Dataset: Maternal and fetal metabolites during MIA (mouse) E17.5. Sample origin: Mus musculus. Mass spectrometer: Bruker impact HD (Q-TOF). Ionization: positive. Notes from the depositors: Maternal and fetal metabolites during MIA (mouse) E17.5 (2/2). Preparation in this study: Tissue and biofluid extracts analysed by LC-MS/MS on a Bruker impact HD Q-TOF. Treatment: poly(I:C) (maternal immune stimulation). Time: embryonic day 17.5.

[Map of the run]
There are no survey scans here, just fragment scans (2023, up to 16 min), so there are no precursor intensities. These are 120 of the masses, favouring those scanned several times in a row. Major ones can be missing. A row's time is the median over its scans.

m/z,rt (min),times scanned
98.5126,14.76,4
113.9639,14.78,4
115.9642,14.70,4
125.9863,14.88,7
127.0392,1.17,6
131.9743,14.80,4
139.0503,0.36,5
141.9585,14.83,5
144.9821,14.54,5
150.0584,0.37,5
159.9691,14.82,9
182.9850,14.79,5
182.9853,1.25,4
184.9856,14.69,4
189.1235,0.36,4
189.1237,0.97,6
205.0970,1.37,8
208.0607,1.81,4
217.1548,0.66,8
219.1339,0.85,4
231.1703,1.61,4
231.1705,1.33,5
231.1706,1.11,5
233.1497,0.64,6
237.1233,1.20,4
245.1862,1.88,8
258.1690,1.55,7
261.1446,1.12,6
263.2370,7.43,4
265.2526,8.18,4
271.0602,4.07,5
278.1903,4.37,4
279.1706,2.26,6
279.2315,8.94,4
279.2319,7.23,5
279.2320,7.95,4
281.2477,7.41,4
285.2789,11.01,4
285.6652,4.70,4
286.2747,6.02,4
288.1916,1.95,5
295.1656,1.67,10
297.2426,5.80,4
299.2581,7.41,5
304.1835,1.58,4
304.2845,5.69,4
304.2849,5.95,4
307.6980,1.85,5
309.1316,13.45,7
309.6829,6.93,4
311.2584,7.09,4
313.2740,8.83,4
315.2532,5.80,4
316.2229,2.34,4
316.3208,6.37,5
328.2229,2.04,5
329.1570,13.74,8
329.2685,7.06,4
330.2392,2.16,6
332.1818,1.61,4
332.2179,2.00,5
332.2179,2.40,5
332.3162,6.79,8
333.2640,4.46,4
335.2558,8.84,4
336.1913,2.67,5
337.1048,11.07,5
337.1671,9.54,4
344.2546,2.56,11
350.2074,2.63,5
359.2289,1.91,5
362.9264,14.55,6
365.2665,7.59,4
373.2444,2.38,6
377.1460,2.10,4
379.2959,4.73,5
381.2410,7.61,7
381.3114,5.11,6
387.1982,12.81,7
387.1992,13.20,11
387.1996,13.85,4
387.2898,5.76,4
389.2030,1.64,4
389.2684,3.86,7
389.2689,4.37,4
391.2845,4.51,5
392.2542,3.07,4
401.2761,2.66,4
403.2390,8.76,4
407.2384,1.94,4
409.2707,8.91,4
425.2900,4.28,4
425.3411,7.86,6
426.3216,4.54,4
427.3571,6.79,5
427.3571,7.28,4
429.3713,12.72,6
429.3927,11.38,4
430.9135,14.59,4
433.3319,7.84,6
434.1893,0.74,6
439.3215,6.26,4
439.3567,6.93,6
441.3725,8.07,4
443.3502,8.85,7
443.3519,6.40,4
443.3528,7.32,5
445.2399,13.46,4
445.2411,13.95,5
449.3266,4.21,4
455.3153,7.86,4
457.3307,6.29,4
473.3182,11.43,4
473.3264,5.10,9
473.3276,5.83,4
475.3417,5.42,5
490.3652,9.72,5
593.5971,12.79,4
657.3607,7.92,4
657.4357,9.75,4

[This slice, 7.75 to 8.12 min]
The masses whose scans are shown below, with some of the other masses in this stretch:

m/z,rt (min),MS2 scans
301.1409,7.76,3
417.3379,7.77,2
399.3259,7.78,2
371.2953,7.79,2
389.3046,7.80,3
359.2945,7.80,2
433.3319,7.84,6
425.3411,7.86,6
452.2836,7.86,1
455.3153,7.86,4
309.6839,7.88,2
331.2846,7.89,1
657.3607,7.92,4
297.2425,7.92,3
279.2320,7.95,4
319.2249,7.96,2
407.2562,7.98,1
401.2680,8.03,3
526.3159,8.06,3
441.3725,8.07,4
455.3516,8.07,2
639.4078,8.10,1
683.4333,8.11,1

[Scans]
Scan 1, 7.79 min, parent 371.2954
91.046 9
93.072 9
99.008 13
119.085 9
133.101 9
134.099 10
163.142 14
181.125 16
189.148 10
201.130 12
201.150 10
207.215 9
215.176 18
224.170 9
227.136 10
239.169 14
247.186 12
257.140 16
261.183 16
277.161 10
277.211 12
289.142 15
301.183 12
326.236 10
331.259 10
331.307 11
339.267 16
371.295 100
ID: Ion formula probably C25H39O2+. Some main peaks are unassigned, so the spectrum may be mixed.

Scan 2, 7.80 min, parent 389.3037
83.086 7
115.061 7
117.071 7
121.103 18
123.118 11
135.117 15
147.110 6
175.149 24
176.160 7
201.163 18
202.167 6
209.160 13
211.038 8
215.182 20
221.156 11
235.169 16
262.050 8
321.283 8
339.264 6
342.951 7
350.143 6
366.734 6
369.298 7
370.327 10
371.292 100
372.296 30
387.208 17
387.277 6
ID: Ion formula C25H41O3+; adduct and structure open. Class: Steroids and steroid derivatives.
Annotated peaks:
83.086 C6H11+
117.071 C9H9+
121.103 C9H13+
123.118 C9H15+
135.117 C10H15+
175.149 C13H19+
201.163 C15H21+ loss of C10H20O3
235.169 C15H23O2+ loss of C10H18O
371.292 C25H39O2+ loss of H2O

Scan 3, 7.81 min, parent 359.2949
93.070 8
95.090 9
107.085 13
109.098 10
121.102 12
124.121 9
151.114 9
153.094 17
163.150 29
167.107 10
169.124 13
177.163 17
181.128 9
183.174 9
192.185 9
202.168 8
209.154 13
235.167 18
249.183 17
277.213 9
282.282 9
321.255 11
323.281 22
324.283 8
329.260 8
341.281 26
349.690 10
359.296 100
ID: Ion formula C24H39O2+; adduct and structure open.

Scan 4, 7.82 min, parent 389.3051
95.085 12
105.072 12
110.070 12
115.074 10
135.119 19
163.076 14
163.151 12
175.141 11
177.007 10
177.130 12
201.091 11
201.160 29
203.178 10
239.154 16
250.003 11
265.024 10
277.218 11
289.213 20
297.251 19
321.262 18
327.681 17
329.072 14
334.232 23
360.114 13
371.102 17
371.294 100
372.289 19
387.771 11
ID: Ion formula C25H41O3+; adduct and structure open. Some main peaks are unassigned, so the spectrum may be mixed.

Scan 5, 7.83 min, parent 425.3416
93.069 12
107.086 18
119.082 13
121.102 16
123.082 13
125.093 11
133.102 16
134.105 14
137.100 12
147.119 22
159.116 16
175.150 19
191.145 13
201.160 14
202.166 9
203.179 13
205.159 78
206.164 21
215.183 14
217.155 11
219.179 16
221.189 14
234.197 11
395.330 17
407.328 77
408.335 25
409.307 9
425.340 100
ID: Ion C29H45O2+, likely [M+H]+ of C29H44O2; structure open. Class: Prenol lipids.
Annotated peaks:
93.069 C7H9+
107.086 C8H11+
121.102 C9H13+
123.082 C8H11O+
133.102 C10H13+
159.116 C12H15+
191.145 C13H19O+
203.179 C15H23+
205.159 C14H21O+
221.189 C15H25O+
395.330 C28H43O+ loss of CH2O
407.328 C29H43O+ loss of H2O
425.340 precursor

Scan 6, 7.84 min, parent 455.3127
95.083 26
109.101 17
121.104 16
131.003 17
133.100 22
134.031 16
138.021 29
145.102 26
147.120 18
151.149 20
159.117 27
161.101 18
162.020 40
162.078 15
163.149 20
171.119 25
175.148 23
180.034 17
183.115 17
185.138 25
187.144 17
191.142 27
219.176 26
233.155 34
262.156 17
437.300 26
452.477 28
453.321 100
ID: Ion formula probably C29H43O4+. This scan alone may not settle the call. Some main peaks are unassigned, so the spectrum may be mixed.

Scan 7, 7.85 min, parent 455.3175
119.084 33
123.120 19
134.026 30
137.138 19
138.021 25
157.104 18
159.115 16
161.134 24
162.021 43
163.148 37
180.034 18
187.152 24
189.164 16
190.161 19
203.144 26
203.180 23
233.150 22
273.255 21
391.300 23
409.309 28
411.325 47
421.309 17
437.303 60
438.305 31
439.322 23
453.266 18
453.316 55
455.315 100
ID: Ion formula probably C29H43O4+.

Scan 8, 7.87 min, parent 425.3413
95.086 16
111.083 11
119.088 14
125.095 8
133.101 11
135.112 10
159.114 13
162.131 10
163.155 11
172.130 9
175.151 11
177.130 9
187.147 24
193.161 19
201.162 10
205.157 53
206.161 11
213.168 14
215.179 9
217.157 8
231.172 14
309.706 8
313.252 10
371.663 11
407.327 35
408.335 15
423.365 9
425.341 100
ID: Ion formula C29H45O2+; adduct and structure open.

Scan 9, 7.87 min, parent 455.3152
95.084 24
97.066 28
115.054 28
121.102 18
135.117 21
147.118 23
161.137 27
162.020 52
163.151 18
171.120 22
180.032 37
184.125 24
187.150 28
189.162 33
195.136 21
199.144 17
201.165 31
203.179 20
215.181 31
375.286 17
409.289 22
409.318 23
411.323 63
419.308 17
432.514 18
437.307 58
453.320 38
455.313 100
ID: Ion formula probably C29H43O4+.

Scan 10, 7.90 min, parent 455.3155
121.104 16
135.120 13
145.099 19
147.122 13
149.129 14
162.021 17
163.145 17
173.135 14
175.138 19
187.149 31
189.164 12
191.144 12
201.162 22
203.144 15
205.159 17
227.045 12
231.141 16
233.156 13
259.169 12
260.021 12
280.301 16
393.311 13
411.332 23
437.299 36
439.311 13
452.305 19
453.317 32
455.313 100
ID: Ion formula C27H44NaO4+; adduct and structure open. Another ion of the same compound would help confirm this.

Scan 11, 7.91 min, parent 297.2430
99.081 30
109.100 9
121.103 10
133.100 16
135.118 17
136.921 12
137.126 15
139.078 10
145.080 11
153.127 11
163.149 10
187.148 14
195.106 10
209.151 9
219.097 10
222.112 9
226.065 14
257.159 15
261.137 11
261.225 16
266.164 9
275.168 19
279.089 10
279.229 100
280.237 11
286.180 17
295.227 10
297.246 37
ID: Ion formula C18H33O3+; adduct and structure open.

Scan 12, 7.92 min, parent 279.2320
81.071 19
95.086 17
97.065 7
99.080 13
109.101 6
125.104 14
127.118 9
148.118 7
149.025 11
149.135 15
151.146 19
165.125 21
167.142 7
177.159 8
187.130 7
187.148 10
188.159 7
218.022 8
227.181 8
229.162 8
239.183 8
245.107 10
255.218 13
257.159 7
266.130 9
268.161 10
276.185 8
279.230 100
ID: Ion formula probably C18H31O2+.

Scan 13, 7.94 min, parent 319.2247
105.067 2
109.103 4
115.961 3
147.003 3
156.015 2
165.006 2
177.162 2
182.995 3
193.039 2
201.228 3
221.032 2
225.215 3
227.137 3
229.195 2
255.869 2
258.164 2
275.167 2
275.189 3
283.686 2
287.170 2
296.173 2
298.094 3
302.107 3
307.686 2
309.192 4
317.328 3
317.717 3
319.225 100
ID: Ion formula C18H32NaO3+; adduct and structure open. Another ion of the same compound would help confirm this.

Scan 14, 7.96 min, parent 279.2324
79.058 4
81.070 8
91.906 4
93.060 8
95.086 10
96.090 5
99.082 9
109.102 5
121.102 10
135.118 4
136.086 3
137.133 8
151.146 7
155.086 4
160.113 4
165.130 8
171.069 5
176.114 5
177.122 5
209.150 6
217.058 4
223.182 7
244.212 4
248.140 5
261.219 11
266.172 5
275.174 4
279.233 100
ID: Ion formula C18H31O2+; adduct and structure open.

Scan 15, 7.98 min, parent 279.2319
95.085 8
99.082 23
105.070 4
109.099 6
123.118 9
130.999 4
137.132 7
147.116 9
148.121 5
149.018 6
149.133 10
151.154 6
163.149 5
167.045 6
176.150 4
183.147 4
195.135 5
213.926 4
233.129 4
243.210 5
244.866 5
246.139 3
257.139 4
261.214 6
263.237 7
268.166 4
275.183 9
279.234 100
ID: Ion formula C18H31O2+; adduct and structure open.

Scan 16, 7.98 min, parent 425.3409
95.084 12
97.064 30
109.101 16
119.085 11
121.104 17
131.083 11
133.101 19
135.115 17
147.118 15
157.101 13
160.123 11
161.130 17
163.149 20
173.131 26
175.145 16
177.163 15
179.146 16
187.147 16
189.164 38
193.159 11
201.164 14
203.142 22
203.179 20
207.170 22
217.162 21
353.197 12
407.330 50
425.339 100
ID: Ion C29H45O2+, likely [M+H]+ of C29H44O2; structure open.
Annotated peaks:
97.064 C6H9O+
109.101 C8H13+
119.085 C9H11+
133.101 C10H13+
147.118 C11H15+
157.101 C12H13+
163.149 C12H19+
177.163 C13H21+
189.164 C14H21+
193.159 C13H21O+
201.164 C15H21+
203.142 C14H19O+
203.179 C15H23+
407.330 C29H43O+ loss of H2O
425.339 precursor

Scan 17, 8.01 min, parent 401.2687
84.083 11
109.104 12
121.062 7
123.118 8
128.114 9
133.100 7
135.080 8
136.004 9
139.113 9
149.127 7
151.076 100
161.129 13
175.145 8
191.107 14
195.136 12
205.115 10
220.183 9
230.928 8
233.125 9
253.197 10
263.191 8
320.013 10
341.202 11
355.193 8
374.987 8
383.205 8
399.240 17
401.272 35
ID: Ion formula probably C25H37O4+.
Annotated peaks:
123.118 C9H15+
133.100 C10H13+
135.080 C9H11O+
139.113 C9H15O+
151.076 C9H11O2+
191.107 C12H15O2+
253.197 C19H25+ loss of C6H12O4
401.272 precursor
Possible structures for C25H36O4 [M+H]+ (probability):
11'-carboxy-gamma-tocotrienol, CC(=CCCC1(C)CCc2cc(O)c(C)c(C)c2O1)CCC=C(C)CCC(=O)O (0.14)
CCOC(=O)C(=CCCC(C)=CCc1cc(OC)ccc1OC)CCC=C(C)C (0.07)
other (0.79)

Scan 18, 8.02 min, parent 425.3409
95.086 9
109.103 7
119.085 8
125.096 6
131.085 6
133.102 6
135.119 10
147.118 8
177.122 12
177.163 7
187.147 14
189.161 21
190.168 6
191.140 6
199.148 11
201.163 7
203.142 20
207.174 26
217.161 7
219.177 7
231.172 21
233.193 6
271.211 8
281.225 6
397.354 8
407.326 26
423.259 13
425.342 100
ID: Ion formula C29H45O2+; adduct and structure open.

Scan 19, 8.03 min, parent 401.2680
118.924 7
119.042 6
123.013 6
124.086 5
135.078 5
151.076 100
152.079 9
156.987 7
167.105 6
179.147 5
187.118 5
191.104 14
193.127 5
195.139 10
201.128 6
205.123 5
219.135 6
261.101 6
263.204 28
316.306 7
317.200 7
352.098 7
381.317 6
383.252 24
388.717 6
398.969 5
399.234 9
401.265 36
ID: Ion formula probably C25H37O4+.
Annotated peaks:
151.076 C9H11O2+
195.139 C12H19O2+
201.128 C14H17O+
205.123 C13H17O2+ loss of C12H20O2
401.265 precursor
Possible structures for C25H36O4 [M+H]+ (probability):
11'-carboxy-gamma-tocotrienol, CC(=CCCC1(C)CCc2cc(O)c(C)c(C)c2O1)CCC=C(C)CCC(=O)O (0.19)
CCOC(=O)C(=CCCC(C)=CCc1cc(OC)ccc1OC)CCC=C(C)C (0.08)
other (0.73)

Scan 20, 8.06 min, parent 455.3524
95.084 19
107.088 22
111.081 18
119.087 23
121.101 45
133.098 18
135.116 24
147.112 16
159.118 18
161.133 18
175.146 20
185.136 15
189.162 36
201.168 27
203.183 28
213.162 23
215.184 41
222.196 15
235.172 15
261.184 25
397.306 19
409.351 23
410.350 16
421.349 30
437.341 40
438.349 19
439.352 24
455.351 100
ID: Ion formula C30H47O3+; adduct and structure open.

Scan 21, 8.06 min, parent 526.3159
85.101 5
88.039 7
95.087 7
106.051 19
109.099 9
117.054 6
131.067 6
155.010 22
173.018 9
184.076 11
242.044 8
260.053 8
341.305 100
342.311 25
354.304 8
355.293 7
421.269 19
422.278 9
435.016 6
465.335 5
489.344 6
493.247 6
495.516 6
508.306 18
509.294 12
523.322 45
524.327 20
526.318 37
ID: A weak lead: LPS 18:0, C24H48NO9P, [M+H]+.
Annotated peaks:
85.101 C6H13+
88.039 C3H6NO2+
95.087 C7H11+
106.051 C3H8NO3+
117.054 C5H9O3+
155.010 C3H8O5P+
184.076 C12H10NO+
260.053 C6H15NO8P+
341.305 C21H41O3+ loss of C3H8NO6P
421.269 C21H42O6P+ loss of C3H7NO3
508.306 C24H47NO8P+ loss of H2O
526.318 precursor

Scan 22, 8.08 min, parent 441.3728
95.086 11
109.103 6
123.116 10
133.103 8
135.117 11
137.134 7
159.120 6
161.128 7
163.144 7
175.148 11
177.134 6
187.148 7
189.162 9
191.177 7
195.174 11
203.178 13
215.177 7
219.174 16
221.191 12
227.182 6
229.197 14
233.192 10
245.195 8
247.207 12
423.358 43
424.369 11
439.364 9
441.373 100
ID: Ion formula C30H49O2+; adduct and structure open.

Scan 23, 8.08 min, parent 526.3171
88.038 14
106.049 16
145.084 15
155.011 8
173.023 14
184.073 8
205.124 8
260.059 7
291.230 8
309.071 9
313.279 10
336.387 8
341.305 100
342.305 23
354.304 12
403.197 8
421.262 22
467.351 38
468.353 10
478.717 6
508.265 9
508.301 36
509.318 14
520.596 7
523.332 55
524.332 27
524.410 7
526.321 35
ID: Probably LPS 18:0, C24H48NO9P, as [M+H]+.
Annotated peaks:
106.049 C3H8NO3+
155.011 C3H8O5P+
184.073 C5H15NO4P+
205.124 C13H17O2+
341.305 C21H41O3+ loss of C3H8NO6P
421.262 C24H37O6+
508.301 C24H47NO8P+ loss of H2O

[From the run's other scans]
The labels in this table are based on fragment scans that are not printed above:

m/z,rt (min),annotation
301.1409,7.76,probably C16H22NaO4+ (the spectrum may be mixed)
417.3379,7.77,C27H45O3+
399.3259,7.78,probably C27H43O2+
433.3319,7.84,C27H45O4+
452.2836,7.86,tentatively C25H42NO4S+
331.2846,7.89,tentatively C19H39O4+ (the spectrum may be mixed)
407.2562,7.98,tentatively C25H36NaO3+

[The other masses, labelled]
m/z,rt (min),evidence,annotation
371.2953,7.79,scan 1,tentatively C25H39O2+ (the spectrum may be mixed)
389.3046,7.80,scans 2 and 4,C25H41O3+
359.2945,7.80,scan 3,probably C24H39O2+
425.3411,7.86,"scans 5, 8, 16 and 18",probably C29H44O2 [M+H]+
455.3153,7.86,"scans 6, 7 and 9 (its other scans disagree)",tentatively C29H43O4+ (the spectrum may be mixed)
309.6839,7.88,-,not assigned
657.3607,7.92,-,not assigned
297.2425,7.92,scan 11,probably C18H33O3+
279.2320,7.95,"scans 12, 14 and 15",tentatively C18H31O2+
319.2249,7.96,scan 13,probably C18H32NaO3+
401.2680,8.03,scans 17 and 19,tentatively C25H37O4+
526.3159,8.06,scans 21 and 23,"likely LPS 18:0, C24H48NO9P [M+H]+"
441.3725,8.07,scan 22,probably C30H49O2+
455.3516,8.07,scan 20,probably C30H47O3+
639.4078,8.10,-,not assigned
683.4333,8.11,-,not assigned